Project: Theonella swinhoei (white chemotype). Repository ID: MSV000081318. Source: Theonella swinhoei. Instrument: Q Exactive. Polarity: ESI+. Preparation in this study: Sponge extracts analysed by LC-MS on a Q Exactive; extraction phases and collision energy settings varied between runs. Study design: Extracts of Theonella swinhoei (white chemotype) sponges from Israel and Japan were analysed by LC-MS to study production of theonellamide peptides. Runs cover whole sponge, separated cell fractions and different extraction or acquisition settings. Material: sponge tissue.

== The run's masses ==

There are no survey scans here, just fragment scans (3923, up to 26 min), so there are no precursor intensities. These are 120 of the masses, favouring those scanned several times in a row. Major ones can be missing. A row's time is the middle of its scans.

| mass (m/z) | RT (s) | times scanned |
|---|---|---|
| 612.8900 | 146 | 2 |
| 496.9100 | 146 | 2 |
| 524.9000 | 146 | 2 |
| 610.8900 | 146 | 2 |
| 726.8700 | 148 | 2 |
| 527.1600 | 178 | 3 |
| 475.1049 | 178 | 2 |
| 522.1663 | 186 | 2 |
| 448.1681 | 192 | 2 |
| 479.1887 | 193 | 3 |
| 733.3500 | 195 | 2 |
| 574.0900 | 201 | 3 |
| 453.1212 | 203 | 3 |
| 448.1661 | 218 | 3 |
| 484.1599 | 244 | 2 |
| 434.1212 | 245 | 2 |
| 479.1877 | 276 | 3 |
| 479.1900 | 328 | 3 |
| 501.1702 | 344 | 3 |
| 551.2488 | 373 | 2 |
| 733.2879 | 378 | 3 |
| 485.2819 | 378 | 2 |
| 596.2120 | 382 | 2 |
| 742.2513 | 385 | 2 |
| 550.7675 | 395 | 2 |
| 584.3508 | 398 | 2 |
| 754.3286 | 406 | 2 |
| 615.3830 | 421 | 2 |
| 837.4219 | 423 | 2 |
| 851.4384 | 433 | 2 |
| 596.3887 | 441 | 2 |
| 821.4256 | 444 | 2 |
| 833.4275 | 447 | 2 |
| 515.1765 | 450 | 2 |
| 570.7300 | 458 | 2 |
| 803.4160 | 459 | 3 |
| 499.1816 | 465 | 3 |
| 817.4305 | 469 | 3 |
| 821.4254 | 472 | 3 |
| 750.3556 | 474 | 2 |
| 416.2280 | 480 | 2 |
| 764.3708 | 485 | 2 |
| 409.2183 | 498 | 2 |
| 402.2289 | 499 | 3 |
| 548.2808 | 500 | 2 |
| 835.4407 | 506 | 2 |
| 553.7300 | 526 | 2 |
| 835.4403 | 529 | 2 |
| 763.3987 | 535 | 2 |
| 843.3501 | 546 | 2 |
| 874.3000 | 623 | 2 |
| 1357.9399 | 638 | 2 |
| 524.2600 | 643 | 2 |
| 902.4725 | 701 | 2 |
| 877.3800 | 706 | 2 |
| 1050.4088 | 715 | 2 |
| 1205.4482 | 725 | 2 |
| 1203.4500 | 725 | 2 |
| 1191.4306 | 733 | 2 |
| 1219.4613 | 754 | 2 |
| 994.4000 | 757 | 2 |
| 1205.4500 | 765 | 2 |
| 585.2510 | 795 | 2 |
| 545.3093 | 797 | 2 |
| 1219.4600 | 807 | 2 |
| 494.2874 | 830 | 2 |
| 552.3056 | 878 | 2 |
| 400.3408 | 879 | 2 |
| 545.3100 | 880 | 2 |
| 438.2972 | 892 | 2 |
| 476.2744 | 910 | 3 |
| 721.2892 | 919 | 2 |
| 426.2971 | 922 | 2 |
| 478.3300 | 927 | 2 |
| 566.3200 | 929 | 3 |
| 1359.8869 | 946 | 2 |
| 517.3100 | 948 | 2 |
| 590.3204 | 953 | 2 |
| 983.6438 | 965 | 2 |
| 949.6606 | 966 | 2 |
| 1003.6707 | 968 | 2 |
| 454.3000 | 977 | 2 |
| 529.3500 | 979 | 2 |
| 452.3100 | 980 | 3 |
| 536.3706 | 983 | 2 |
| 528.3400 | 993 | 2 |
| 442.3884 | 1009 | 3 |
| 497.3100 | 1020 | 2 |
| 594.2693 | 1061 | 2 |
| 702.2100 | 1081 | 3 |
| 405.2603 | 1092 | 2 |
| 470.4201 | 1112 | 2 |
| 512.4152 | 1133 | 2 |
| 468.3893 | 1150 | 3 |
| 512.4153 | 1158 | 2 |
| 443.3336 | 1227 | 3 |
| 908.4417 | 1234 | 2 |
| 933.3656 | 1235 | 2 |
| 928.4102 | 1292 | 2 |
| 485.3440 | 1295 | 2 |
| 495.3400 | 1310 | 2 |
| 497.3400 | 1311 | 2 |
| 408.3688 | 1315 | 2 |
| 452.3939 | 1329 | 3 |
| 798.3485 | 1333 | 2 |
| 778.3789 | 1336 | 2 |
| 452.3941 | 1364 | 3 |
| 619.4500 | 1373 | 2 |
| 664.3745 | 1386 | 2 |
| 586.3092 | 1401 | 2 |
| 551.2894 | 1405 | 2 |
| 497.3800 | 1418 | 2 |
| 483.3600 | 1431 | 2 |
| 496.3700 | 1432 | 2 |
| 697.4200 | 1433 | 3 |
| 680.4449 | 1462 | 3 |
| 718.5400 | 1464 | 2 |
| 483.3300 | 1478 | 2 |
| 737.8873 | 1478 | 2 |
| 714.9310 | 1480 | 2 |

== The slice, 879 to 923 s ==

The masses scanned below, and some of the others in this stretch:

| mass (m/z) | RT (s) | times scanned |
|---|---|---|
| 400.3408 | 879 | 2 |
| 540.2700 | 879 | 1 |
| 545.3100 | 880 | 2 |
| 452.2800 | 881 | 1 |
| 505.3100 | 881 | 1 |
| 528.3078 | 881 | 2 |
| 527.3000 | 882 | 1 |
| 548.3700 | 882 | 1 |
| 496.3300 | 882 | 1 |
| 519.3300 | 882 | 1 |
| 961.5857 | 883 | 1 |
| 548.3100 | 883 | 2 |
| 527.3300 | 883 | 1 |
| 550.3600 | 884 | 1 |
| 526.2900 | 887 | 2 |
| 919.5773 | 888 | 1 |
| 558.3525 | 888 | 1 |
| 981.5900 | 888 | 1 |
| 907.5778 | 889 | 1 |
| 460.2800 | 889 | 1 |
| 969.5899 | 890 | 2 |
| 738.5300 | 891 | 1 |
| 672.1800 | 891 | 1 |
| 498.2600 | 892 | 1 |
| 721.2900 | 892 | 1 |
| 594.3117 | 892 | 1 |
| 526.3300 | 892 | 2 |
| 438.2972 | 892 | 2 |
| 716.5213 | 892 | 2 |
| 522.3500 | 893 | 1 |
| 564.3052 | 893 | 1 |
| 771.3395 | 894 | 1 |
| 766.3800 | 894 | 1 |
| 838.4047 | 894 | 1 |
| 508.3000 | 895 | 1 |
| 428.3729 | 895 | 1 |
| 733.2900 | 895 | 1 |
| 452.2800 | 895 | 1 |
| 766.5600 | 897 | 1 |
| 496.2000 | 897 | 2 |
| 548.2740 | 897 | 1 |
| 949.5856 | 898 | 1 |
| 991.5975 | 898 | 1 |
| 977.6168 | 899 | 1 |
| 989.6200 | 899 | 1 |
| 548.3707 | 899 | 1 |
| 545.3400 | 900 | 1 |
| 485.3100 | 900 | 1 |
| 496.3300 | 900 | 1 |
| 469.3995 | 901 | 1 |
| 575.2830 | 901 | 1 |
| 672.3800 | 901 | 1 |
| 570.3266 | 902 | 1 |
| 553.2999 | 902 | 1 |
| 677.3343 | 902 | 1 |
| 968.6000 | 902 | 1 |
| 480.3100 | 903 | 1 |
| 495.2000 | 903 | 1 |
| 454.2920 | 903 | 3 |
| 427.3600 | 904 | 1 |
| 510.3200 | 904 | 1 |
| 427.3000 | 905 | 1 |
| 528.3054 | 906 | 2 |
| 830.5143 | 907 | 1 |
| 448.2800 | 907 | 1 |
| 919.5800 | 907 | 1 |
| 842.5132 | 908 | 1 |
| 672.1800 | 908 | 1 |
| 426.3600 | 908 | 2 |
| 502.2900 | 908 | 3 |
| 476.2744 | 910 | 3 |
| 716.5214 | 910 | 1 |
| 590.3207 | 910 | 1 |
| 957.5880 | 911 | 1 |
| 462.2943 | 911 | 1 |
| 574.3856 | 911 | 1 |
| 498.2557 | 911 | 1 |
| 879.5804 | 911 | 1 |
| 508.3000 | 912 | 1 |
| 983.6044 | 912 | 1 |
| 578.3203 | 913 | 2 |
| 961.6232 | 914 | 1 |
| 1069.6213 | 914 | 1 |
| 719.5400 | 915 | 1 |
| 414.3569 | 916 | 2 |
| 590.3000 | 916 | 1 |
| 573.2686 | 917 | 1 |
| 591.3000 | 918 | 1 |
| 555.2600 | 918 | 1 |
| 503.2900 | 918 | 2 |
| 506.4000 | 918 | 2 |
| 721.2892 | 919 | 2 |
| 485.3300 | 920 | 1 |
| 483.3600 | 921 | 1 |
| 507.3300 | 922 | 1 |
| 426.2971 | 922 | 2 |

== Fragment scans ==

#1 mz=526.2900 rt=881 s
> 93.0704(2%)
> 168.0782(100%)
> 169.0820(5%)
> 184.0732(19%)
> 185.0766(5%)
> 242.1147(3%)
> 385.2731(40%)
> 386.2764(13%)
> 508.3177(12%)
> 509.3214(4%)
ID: Precursor ion composition C27H45NO7P+; no structure assigned.
Annotated peaks:
168.0782 = C5H15NO3P+
184.0732 = C5H15NO4P+

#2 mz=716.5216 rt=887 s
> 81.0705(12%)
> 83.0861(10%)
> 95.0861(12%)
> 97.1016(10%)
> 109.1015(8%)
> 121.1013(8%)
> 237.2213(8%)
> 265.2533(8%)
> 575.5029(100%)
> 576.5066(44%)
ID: phosphatidylethanolamine; PE 34:2; C39H74NO8P; [M+H]+. Only the total of carbons and double bonds is known.
Annotated peaks:
81.0705 = C6H9+
83.0861 = C6H11+
95.0861 = C7H11+
97.1016 = C7H13+
109.1015 = C8H13+
121.1013 = C9H13+
237.2213 = C16H29O+
265.2533 = C18H33O+
575.5029 = C37H67O4+

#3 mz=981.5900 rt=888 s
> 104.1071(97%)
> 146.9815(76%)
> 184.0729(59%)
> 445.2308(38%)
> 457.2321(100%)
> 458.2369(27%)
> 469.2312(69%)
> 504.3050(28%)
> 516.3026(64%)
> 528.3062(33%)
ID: Fragments with one fitting formula: 104.1071 C5H14NO+. Often a marker: 104.1071 (choline); isomers are possible.

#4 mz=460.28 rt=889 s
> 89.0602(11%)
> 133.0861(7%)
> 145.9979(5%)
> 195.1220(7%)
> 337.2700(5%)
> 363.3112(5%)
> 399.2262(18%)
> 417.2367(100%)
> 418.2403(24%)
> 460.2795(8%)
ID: Fragments with one fitting formula: 133.0861 C6H13O3+, 89.0602 C4H9O2+.

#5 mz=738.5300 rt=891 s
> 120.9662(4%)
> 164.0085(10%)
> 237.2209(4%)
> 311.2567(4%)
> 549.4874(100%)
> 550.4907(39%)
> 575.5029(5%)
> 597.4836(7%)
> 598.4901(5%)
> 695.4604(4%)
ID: Lipid: PG 32:1 (C38H73O10P, [M+NH4]+).
Annotated peaks:
549.4874 = C35H65O4+
575.5029 = C37H67O4+

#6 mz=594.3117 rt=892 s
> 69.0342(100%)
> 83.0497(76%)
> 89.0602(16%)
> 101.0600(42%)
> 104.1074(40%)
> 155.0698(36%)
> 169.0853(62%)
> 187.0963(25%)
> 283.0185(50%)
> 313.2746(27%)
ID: Fragments with one fitting formula: 104.1074 C5H14NO+, 101.0600 C5H9O2+, 89.0602 C4H9O2+, 83.0497 C5H7O+, 69.0342 C4H5O+. Often a marker: 104.1074 (choline), 89.0602 (polyethylene glycol unit); isomers are possible.

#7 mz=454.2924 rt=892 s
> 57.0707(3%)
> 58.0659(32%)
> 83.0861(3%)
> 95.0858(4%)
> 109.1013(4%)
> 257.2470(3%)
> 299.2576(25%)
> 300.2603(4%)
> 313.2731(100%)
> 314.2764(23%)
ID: Level 3: LPE 16:0 | C21H44NO7P | [M+H]+.
Annotated peaks:
58.0659 = C3H8N+

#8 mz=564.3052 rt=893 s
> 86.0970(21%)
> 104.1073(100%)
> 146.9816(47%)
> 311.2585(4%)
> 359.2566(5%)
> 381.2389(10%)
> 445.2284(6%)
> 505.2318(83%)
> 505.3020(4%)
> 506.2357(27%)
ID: Fragments with one fitting formula: 104.1073 C5H14NO+, 86.0970 C5H12N+. Often a marker: 104.1073 (choline); isomers are possible.

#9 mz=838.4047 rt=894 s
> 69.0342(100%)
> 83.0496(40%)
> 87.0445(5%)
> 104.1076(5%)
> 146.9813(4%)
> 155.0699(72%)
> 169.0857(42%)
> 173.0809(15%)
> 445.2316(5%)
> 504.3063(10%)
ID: Fragments with one fitting formula: 83.0496 C5H7O+, 69.0342 C4H5O+.

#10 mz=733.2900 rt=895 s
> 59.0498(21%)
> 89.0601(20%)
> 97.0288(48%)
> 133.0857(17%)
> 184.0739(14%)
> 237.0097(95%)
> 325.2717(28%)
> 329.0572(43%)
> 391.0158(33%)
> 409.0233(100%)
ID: Fragments with one fitting formula: 97.0288 C5H5O2+, 89.0601 C4H9O2+, 59.0498 C3H7O+. Often a marker: 89.0601 (polyethylene glycol unit); isomers are possible.

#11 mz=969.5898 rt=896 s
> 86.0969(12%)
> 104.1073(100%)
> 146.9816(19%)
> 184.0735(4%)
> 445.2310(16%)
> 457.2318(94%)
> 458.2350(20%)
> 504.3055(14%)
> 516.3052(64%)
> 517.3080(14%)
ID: Fragments with one fitting formula: 104.1073 C5H14NO+, 86.0969 C5H12N+. Often a marker: 104.1073 (choline); isomers are possible.

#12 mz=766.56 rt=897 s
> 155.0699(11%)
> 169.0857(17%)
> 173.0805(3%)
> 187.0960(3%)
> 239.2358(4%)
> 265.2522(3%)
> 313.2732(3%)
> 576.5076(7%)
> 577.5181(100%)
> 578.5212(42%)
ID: Fragments are those of a phosphatidylglycerol (or its isomer BMP). Mass fits PG 34:1, C40H77O10P, as [M+NH4]+.
Annotated peaks:
155.0699 = C8H11O3+
169.0857 = C9H13O3+

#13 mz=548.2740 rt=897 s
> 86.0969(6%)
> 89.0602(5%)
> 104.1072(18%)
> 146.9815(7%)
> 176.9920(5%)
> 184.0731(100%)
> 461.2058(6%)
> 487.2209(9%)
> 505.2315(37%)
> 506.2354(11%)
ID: Fragments with one fitting formula: 104.1072 C5H14NO+, 89.0602 C4H9O2+, 86.0969 C5H12N+. Often a marker: 104.1072 (choline); isomers are possible.

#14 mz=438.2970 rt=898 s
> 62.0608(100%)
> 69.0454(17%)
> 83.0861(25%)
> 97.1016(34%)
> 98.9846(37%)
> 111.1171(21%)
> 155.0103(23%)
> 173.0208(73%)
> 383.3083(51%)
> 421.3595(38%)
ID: Fragments with one fitting formula: 111.1171 C8H15+, 97.1016 C7H13+, 83.0861 C6H11+, 69.0454 C3H5N2+, 62.0608 C2H8NO+.

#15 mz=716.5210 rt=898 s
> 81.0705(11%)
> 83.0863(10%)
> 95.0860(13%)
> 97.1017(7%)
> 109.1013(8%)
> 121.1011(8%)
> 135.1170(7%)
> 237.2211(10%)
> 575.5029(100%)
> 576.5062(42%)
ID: Lipid: PE 34:2 (C39H74NO8P, [M+H]+).
Annotated peaks:
81.0705 = C6H9+
83.0863 = C6H11+
95.0860 = C7H11+
97.1017 = C7H13+
109.1013 = C8H13+
121.1011 = C9H13+
135.1170 = C10H15+
237.2211 = C16H29O+
575.5029 = C37H67O4+

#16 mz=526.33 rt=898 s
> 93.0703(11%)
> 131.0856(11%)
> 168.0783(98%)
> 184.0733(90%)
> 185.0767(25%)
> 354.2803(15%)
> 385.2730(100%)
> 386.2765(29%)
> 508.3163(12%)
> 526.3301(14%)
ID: Fragments with one fitting formula: 131.0856 C10H11+, 93.0703 C7H9+.

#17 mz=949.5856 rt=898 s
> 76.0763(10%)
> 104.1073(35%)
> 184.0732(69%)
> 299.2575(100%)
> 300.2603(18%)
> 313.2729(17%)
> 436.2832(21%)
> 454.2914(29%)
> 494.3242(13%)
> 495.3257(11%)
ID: Fragments with one fitting formula: 104.1073 C5H14NO+, 76.0763 C3H10NO+. Often a marker: 104.1073 (choline); isomers are possible.

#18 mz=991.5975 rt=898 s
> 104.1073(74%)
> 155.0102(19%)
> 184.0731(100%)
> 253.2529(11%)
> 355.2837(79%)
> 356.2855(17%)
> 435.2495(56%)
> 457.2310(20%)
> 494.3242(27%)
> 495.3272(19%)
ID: Fragments with one fitting formula: 104.1073 C5H14NO+. Often a marker: 104.1073 (choline); isomers are possible.

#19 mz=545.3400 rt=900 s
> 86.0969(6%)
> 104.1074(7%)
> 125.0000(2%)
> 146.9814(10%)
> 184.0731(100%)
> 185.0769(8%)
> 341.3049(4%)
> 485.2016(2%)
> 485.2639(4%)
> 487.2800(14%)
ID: Tentative composition C26H52NNaO7P+. The selected precursor is its M+1 isotope peak. Estimated probability 0.84.

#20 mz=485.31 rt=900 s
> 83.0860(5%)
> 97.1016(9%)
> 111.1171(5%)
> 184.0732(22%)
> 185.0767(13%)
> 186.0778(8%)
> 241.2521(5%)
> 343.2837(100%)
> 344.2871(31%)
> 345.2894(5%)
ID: Fragments with one fitting formula: 111.1171 C8H15+, 97.1016 C7H13+, 83.0860 C6H11+.

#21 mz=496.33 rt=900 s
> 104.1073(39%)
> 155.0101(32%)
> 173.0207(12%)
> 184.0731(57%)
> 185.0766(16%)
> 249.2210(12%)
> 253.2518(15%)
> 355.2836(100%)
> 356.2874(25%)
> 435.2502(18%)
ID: Fragments with one fitting formula: 104.1073 C5H14NO+. Often a marker: 104.1073 (choline); isomers are possible.

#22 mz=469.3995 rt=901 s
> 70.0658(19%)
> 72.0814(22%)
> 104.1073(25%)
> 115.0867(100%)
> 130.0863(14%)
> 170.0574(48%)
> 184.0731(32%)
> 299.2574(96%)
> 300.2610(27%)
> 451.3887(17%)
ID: Fragments with one fitting formula: 115.0867 C5H11N2O+, 104.1073 C5H14NO+, 72.0814 C4H10N+, 70.0658 C4H8N+. Often a marker: 104.1073 (choline), 70.0658 (proline immonium); isomers are possible.

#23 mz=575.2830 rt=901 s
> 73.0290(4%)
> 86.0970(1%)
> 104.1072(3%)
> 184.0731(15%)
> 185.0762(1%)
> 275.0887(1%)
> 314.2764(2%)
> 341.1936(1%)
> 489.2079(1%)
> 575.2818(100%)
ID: Fragments with one fitting formula: 104.1072 C5H14NO+, 86.0970 C5H12N+, 73.0290 C3H5O2+. Often a marker: 104.1072 (choline); isomers are possible.

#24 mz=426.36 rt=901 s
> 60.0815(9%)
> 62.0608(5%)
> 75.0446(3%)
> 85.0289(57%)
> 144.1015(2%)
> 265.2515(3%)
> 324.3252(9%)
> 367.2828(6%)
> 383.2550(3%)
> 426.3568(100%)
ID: Fragments with one fitting formula: 85.0289 C4H5O2+, 62.0608 C2H8NO+, 60.0815 C3H10N+. Often a marker: 85.0289 (the acylcarnitine marker); isomers are possible.

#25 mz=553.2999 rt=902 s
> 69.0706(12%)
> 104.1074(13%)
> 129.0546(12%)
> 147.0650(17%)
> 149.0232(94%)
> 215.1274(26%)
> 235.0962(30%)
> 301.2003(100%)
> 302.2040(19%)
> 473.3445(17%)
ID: Fragments with one fitting formula: 104.1074 C5H14NO+, 69.0706 C5H9+.

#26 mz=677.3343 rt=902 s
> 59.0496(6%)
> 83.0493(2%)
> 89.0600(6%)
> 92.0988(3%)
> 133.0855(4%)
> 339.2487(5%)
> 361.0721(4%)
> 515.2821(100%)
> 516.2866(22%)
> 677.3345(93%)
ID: Fragments with one fitting formula: 89.0600 C4H9O2+, 59.0496 C3H7O+.

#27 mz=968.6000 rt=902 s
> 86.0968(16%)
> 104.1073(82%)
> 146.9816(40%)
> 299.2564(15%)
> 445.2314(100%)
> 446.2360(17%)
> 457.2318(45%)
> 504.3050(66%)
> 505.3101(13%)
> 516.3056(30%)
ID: Fragments with one fitting formula: 104.1073 C5H14NO+, 86.0968 C5H12N+. Often a marker: 104.1073 (choline); isomers are possible.

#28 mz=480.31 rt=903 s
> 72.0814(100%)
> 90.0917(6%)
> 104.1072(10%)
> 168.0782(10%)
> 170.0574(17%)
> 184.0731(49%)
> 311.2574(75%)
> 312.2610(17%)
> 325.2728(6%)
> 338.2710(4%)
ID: lysophosphatidylcholine; LPC 15:1; C23H46NO7P; [M+H]+.
Annotated peaks:
72.0814 = C4H10N+
90.0917 = C4H12NO+
104.1072 = C5H14NO+
168.0782 = C5H15NO3P+
170.0574 = C4H13NO4P+
184.0731 = C5H15NO4P+
338.2710 = C20H36NO3+

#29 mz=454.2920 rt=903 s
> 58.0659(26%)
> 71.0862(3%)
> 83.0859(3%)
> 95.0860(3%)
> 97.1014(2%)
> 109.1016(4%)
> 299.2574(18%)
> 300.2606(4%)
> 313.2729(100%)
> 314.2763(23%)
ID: lysophosphatidylethanolamine; LPE 16:0; C21H44NO7P; [M+H]+.
Annotated peaks:
58.0659 = C3H8N+

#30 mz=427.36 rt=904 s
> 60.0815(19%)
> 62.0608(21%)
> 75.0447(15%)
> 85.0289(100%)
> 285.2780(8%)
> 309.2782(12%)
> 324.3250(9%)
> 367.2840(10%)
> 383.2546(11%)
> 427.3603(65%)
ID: The ion is C25H48NO4+. Estimated probability 0.91. Likely class: Fatty Acyls. The selected precursor is its M+1 isotope peak.

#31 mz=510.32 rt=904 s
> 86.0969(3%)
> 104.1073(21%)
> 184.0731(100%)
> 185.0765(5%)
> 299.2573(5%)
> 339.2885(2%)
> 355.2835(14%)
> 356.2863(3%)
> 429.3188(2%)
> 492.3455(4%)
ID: Tentative: PC 16:0 (C24H48NO8P, [M+H]+). Compound class: phosphatidylcholine.
Annotated peaks:
86.0969 = C5H12N+
104.1073 = C5H14NO+
184.0731 = C5H15NO4P+

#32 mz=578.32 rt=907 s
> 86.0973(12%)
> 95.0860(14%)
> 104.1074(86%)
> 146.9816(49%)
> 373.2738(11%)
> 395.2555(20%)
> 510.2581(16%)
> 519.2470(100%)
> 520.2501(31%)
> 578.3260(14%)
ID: Fragments with one fitting formula: 104.1074 C5H14NO+, 95.0860 C7H11+, 86.0973 C5H12N+. Often a marker: 104.1074 (choline); isomers are possible.

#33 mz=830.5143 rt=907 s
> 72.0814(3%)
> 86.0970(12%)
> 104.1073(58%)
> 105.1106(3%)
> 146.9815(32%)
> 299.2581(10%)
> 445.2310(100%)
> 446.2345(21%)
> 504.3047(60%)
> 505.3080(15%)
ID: Fragments with one fitting formula: 104.1073 C5H14NO+, 86.0970 C5H12N+. Often a marker: 104.1073 (choline); isomers are possible.

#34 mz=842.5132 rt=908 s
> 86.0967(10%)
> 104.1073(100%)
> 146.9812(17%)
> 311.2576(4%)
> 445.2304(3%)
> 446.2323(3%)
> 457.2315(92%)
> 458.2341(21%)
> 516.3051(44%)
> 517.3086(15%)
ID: Fragments with one fitting formula: 104.1073 C5H14NO+, 86.0967 C5H12N+. Often a marker: 104.1073 (choline); isomers are possible.

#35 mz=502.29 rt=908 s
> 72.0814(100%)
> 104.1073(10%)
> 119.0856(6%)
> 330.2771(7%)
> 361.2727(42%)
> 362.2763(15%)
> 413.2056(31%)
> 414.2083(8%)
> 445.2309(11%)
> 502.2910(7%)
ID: Formula only (level 4): ion C25H45NO7P+; adduct uncertain.
Annotated peaks:
72.0814 = C4H10N+
104.1073 = C5H14NO+
119.0856 = C9H11+
502.2910 = C25H45NO7P+ precursor

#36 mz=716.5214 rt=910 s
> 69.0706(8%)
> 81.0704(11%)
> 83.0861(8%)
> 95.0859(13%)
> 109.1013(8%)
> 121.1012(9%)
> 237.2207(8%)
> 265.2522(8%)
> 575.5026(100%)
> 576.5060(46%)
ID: phosphatidylethanolamine; PE 34:2; C39H74NO8P; [M+H]+. Only the total of carbons and double bonds is known.
Annotated peaks:
69.0706 = C5H9+
81.0704 = C6H9+
83.0861 = C6H11+
95.0859 = C7H11+
109.1013 = C8H13+
121.1012 = C9H13+
575.5026 = C37H67O4+

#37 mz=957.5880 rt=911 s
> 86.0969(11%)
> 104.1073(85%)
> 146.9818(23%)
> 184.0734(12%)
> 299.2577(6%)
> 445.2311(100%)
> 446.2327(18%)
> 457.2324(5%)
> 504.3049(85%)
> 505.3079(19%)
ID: Fragments with one fitting formula: 104.1073 C5H14NO+, 86.0969 C5H12N+. Often a marker: 104.1073 (choline); isomers are possible.

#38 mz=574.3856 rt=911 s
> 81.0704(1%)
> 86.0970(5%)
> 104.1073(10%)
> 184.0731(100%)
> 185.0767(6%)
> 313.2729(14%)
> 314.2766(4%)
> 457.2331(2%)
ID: LPC 22:3, C30H56NO7P, [M+H]+; lysophosphatidylcholine by its class-specific fragments. Double-bond position and branching are not determined.
Annotated peaks:
86.0970 = C5H12N+
104.1073 = C5H14NO+
184.0731 = C5H15NO4P+

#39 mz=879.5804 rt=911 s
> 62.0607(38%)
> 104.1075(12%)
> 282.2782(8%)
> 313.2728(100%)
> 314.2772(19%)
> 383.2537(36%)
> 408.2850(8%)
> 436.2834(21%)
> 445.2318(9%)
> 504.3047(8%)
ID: Fragments with one fitting formula: 104.1075 C5H14NO+, 62.0607 C2H8NO+.

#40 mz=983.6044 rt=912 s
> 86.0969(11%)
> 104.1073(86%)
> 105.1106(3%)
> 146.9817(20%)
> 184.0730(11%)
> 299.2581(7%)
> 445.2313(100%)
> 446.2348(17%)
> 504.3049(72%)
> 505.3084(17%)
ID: Fragments with one fitting formula: 104.1073 C5H14NO+, 86.0969 C5H12N+. Often a marker: 104.1073 (choline); isomers are possible.

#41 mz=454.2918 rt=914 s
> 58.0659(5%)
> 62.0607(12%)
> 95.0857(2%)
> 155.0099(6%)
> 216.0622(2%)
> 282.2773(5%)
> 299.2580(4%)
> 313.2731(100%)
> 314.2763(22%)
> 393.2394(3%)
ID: LPE 16:0, C21H44NO7P, [M+H]+; lysophosphatidylethanolamine by its class-specific fragments.
Annotated peaks:
58.0659 = C3H8N+
62.0607 = C2H8NO+
155.0099 = C3H8O5P+
299.2580 = C18H35O3+

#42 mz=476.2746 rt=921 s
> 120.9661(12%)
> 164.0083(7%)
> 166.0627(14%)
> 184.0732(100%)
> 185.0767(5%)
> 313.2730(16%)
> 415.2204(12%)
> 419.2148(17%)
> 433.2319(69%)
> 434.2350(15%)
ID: Level 3: LPC 15:3 | C23H42NO7P | [M+H]+.
Annotated peaks:
166.0627 = C5H13NO3P+
184.0732 = C5H15NO4P+

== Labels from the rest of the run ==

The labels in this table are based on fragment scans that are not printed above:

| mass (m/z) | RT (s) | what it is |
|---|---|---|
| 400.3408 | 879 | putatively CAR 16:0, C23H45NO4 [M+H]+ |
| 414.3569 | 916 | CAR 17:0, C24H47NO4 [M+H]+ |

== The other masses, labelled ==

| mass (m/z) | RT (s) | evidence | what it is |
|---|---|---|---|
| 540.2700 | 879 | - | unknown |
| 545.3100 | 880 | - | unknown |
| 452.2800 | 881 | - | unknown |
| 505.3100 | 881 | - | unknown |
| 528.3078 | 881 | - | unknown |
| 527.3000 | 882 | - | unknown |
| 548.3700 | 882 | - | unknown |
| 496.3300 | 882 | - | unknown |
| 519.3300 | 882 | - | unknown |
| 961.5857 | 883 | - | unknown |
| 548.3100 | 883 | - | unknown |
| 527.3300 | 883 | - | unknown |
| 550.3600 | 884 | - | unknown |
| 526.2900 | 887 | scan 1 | C27H45NO7P+ |
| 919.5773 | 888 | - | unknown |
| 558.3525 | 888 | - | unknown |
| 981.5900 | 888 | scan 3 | unknown |
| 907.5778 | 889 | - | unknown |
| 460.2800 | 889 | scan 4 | unknown |
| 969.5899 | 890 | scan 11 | unknown |
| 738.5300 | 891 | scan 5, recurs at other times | PG 32:1 or its isomer BMP, C38H73O10P [M+NH4]+ (perhaps background, or a peak's tail) |
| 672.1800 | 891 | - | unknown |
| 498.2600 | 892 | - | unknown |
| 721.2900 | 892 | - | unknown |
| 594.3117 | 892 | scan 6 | unknown |
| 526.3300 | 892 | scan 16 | unknown |
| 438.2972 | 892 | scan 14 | unknown |
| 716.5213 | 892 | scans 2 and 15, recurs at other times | PE 34:2, C39H74NO8P [M+H]+ (perhaps background, or a peak's tail) |
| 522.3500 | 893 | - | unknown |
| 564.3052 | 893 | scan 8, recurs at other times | unknown (perhaps background, or a peak's tail) |
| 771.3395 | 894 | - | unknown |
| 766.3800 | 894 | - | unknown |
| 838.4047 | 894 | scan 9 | unknown |
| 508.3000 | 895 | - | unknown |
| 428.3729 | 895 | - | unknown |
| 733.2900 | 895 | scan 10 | unknown |
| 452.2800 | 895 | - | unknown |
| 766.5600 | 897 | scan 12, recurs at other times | PG 34:1 or its isomer BMP, C40H77O10P [M+NH4]+ (perhaps background, or a peak's tail) |
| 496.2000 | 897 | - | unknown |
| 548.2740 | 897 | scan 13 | unknown |
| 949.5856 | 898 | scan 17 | unknown |
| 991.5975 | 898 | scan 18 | unknown |
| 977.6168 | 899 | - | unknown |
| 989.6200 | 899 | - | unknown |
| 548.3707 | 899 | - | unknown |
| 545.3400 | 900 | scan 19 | perhaps an isotope peak of C26H52NNaO7P+ |
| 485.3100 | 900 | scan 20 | unknown |
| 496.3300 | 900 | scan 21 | unknown |
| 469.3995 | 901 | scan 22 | unknown |
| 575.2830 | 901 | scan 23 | unknown |
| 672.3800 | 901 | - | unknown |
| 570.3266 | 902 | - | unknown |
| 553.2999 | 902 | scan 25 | unknown |
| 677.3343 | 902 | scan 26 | unknown |
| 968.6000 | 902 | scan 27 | unknown |
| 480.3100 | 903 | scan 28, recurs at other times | LPC 15:1, C23H46NO7P [M+H]+ (perhaps background, or a peak's tail) |
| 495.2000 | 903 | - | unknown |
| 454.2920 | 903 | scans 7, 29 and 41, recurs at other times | LPE 16:0, C21H44NO7P [M+H]+ (perhaps background, or a peak's tail) |
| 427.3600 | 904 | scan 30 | perhaps an isotope peak of C25H48NO4+ |
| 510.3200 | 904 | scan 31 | tentatively PC 16:0 or an isomer, C24H48NO8P [M+H]+ |
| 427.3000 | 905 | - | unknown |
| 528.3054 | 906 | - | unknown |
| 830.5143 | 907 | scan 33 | unknown |
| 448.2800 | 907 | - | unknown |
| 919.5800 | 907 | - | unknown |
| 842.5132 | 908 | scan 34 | unknown |
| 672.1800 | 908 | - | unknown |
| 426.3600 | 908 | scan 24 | unknown |
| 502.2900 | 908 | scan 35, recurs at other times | C25H45NO7P+ (perhaps background, or a peak's tail) |
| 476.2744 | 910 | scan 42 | LPC 15:3, C23H42NO7P [M+H]+ |
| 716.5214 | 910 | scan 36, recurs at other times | PE 34:2, C39H74NO8P [M+H]+ (perhaps background, or a peak's tail) |
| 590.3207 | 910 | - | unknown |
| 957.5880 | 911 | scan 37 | unknown |
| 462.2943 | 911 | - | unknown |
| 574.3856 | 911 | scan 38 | LPC 22:3, C30H56NO7P [M+H]+ |
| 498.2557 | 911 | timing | probably [M+Na]+ of the molecule that gives 476.2744 (LPC 15:3) |
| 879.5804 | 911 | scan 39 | unknown |
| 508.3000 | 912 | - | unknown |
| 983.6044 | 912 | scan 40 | unknown |
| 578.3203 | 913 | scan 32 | unknown |
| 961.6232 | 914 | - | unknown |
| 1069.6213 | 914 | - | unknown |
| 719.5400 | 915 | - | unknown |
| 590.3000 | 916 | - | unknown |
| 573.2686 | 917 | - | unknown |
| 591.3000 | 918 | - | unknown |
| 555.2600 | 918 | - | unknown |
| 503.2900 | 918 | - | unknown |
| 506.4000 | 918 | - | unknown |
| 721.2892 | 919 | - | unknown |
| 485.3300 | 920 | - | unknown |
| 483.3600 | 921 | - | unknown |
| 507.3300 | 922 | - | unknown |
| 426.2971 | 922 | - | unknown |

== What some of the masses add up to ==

- At 910 s, 2 masses probably come from one molecule, LPC 15:3 (C23H42NO7P): 476.2744 [M+H]+ and 498.2557 [M+Na]+.